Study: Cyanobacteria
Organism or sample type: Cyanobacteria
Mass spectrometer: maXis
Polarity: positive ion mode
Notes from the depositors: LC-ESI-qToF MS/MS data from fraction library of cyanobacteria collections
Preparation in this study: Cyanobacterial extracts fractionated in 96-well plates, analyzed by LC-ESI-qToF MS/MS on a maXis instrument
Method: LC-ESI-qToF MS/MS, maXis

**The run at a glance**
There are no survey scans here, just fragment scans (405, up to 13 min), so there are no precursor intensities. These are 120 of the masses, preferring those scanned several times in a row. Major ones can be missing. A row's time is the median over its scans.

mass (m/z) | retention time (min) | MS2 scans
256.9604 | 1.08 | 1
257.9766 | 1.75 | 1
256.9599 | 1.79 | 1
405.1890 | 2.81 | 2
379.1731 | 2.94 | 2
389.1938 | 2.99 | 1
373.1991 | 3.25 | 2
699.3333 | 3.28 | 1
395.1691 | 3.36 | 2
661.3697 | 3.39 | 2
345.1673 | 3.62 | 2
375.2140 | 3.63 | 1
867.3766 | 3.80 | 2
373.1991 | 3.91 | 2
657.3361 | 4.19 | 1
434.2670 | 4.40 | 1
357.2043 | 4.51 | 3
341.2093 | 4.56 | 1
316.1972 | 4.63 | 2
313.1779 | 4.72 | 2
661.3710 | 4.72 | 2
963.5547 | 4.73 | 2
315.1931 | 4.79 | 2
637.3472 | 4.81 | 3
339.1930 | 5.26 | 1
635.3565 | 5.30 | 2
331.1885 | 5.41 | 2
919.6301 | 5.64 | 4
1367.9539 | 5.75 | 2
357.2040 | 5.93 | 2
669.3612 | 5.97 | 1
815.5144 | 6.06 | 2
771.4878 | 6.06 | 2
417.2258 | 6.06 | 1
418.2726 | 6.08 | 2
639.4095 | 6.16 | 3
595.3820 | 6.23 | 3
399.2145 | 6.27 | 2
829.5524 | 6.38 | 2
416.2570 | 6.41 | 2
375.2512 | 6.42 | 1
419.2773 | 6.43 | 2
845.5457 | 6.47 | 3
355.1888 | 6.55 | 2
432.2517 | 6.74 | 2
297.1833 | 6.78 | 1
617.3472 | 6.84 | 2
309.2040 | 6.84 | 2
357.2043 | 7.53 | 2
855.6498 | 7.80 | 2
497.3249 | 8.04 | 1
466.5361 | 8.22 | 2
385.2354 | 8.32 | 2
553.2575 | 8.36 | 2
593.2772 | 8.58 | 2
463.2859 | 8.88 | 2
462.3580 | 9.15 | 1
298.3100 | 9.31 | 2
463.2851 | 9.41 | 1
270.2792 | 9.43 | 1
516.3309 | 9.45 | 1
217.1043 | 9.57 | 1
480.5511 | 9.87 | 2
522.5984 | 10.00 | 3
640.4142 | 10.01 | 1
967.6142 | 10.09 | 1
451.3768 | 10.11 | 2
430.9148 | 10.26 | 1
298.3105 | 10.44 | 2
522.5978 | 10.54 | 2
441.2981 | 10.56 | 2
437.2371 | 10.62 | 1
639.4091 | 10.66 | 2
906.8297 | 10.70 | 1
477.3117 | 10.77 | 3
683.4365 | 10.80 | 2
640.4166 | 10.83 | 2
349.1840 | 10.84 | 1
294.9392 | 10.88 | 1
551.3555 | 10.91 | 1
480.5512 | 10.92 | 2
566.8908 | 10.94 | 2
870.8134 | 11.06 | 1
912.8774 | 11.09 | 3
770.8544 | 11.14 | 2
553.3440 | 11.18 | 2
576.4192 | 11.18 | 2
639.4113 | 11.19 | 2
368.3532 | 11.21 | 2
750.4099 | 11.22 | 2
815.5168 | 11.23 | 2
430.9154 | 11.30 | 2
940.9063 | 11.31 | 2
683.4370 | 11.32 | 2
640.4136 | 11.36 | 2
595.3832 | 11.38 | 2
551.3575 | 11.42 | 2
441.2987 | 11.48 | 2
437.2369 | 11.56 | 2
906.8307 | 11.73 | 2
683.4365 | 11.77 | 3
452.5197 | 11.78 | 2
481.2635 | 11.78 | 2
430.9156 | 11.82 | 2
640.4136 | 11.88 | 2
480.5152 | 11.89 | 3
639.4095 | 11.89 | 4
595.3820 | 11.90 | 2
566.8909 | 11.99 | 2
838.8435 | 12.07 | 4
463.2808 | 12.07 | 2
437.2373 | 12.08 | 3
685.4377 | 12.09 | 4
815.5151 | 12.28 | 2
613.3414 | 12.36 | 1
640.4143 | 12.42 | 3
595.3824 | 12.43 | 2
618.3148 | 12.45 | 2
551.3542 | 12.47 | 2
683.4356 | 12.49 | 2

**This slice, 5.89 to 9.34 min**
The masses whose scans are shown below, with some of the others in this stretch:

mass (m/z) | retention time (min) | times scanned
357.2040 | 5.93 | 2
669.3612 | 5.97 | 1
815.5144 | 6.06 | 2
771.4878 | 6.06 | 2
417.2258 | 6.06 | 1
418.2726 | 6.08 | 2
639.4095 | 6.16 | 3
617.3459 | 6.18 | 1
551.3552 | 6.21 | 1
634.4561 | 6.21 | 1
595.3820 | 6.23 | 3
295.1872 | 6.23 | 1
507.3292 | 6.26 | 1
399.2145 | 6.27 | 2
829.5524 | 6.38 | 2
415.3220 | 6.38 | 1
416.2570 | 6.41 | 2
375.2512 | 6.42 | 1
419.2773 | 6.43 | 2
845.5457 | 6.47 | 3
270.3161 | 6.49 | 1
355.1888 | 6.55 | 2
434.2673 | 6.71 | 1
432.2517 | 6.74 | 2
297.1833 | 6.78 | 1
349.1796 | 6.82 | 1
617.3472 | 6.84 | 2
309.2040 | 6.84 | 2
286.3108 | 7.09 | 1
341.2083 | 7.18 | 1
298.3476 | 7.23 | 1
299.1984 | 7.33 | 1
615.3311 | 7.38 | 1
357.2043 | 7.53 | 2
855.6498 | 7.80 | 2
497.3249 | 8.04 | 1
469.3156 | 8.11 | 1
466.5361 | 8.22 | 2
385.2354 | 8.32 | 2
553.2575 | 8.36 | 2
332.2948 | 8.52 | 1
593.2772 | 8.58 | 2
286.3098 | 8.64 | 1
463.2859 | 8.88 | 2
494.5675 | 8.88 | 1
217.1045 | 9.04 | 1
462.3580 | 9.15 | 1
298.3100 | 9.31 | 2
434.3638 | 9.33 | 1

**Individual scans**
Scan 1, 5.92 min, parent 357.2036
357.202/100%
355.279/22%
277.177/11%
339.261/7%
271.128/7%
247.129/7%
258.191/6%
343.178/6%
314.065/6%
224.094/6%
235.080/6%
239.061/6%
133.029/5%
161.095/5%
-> Best ion formula, uncertain: C20H30NaO4+. This scan alone may not settle the call.

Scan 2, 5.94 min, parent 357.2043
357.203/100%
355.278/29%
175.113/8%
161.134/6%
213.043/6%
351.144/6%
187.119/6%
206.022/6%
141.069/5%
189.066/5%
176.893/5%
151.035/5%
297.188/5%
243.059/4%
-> Best ion formula, uncertain: C20H30NaO4+. This scan alone may not settle the call.

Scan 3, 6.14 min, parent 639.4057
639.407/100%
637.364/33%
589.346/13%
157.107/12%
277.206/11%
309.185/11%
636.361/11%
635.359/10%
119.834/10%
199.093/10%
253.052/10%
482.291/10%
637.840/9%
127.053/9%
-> Best ion formula, uncertain: C33H60NaO10+. Another ion of the same compound would help confirm this.

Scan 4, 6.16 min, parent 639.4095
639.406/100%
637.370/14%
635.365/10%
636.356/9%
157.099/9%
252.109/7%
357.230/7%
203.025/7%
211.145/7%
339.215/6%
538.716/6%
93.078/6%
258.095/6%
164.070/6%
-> Best ion formula, uncertain: C33H60NaO10+. Another ion of the same compound would help confirm this.

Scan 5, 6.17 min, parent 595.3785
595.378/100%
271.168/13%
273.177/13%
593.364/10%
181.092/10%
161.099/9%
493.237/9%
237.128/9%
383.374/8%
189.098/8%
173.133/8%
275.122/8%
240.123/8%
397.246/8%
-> Best ion formula, uncertain: C31H56NaO9+. Another ion of the same compound would help confirm this.

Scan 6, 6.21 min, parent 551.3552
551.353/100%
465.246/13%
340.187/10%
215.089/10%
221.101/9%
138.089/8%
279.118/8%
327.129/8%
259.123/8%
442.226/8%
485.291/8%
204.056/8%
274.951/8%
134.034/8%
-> Best ion formula, uncertain: C29H52NaO8+. Another ion of the same compound would help confirm this.

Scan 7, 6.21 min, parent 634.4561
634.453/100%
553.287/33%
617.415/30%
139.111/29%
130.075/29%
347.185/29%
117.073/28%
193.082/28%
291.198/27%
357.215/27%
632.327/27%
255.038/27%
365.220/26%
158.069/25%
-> Best ion formula, uncertain: C33H64NO10+. This scan alone may not settle the call.

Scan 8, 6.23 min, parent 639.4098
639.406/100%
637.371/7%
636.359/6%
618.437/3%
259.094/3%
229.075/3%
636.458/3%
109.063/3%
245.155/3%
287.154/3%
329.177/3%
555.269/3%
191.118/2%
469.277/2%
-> Best ion formula, uncertain: C33H60NaO10+. Another ion of the same compound would help confirm this.

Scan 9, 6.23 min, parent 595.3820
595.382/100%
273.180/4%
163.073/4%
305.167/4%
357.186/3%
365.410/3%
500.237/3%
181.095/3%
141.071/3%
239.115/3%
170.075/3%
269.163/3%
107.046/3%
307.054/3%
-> Best ion formula, uncertain: C31H56NaO9+. Another ion of the same compound would help confirm this.

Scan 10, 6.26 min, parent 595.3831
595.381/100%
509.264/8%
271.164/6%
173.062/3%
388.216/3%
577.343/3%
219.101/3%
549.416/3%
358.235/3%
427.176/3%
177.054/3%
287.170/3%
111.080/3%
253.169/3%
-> Best ion formula, uncertain: C31H56NaO9+. Another ion of the same compound would help confirm this.
Assigned peaks: m/z 595.381 precursor; m/z 271.164 C16H24NaO2+

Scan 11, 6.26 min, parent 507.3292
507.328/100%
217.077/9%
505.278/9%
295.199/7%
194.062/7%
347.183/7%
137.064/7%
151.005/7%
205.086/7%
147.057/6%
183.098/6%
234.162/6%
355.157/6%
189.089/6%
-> Best ion formula, uncertain: C29H47O7+. This scan alone may not settle the call.

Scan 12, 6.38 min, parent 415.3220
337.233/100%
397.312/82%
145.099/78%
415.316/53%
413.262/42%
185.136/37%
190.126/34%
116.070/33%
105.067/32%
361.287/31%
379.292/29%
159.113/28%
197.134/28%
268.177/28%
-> Best ion formula, uncertain: C27H43O3+. Some main peaks are unassigned, so the spectrum may be mixed.

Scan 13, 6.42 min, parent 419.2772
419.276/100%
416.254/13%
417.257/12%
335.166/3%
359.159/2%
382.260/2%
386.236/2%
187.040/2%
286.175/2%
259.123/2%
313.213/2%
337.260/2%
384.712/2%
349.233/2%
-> Composition C23H40NaO5+; not identified further. Another ion of the same compound would help confirm this.

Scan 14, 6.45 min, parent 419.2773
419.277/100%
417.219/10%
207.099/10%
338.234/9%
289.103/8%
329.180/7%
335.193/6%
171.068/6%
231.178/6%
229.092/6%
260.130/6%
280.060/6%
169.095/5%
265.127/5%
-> Composition C23H40NaO5+; not identified further. Another ion of the same compound would help confirm this.

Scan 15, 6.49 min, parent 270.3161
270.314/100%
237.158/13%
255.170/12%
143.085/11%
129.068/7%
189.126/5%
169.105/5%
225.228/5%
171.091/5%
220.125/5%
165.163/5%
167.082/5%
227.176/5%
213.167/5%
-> Best ion formula, uncertain: C18H40N+.

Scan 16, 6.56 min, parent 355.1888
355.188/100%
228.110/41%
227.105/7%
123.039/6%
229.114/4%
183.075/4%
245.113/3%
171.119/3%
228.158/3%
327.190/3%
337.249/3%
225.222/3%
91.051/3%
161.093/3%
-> Best ion formula, uncertain: C20H28NaO4+.
Assigned peaks: m/z 355.188 precursor; m/z 327.190 C19H28NaO3+; m/z 245.113 C13H18NaO3+; m/z 161.093 C9H14NaO+
Chance of each structure for C20H28O4 [M+Na]+: Delta(12)-prostaglandin J3, CCC=CCC(O)CC=C1C(=O)C=CC1CC=CCCCC(=O)O (0.19); not listed (0.81)

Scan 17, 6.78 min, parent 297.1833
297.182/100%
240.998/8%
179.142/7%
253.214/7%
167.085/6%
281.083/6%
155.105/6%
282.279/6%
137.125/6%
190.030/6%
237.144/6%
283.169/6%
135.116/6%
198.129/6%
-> Best ion formula, uncertain: C18H26NaO2+. Another ion of the same compound would help confirm this.

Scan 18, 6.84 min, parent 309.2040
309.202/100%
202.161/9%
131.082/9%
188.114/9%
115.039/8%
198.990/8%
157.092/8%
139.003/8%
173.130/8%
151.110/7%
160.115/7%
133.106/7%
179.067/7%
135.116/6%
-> Composition C16H30NaO4+; not identified further. This scan alone may not settle the call.

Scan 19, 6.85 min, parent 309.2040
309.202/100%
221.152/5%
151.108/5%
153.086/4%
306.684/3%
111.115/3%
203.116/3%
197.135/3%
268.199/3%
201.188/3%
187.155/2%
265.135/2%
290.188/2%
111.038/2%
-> Composition C16H30NaO4+; not identified further. This scan alone may not settle the call.

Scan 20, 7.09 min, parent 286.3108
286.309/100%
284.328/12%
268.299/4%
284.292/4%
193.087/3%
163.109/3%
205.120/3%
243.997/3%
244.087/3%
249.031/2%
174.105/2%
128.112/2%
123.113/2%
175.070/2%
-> Best ion formula, uncertain: C18H40NO+.

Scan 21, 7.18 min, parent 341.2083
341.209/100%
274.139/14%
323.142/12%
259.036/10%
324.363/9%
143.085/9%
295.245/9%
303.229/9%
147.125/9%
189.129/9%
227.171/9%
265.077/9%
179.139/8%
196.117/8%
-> Best ion formula, uncertain: C20H30NaO3+. Another ion of the same compound would help confirm this.

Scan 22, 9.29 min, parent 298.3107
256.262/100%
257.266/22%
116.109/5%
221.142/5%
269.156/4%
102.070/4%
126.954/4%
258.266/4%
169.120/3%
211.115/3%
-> Ion C19H40NO+, likely [M+H]+ of C19H39NO; structure open. Likely class: Fatty Acyls. This scan alone may not settle the call.
Assigned peaks: m/z 256.262 C16H34NO+; m/z 116.109 C6H14NO+

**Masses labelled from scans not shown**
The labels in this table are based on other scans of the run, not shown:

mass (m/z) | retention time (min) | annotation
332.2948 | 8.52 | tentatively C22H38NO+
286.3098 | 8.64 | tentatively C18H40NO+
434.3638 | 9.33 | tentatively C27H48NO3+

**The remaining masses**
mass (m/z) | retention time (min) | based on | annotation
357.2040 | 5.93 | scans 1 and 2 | tentatively C20H30NaO4+
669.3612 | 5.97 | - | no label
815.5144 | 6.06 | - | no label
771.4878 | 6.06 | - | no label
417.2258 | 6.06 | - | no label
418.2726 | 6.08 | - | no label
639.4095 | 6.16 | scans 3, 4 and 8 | tentatively C33H60NaO10+
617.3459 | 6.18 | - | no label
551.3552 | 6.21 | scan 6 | tentatively C29H52NaO8+
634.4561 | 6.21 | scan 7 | tentatively C33H64NO10+
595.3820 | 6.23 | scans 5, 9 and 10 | tentatively C31H56NaO9+
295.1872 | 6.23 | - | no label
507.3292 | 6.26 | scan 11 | tentatively C29H47O7+
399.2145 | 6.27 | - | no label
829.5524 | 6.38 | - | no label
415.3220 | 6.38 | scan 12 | tentatively C27H43O3+ (the spectrum may be mixed)
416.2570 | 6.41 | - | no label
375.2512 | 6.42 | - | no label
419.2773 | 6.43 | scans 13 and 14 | probably C23H40NaO5+
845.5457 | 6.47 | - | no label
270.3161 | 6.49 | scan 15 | tentatively C18H40N+
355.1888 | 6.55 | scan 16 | tentatively C20H28NaO4+
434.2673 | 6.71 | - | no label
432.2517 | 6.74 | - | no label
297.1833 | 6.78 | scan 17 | tentatively C18H26NaO2+
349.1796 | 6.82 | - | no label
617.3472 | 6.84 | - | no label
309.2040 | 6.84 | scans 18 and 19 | probably C16H30NaO4+
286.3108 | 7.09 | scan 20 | tentatively C18H40NO+
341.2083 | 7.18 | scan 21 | tentatively C20H30NaO3+
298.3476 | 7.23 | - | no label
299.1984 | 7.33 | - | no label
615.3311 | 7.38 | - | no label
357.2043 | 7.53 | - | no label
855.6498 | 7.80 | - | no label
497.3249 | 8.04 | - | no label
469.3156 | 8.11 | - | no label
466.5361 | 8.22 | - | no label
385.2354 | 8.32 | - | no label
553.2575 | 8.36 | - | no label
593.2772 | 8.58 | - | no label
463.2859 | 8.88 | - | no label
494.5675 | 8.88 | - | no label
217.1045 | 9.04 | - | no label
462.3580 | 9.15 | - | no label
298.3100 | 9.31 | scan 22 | probably C19H39NO [M+H]+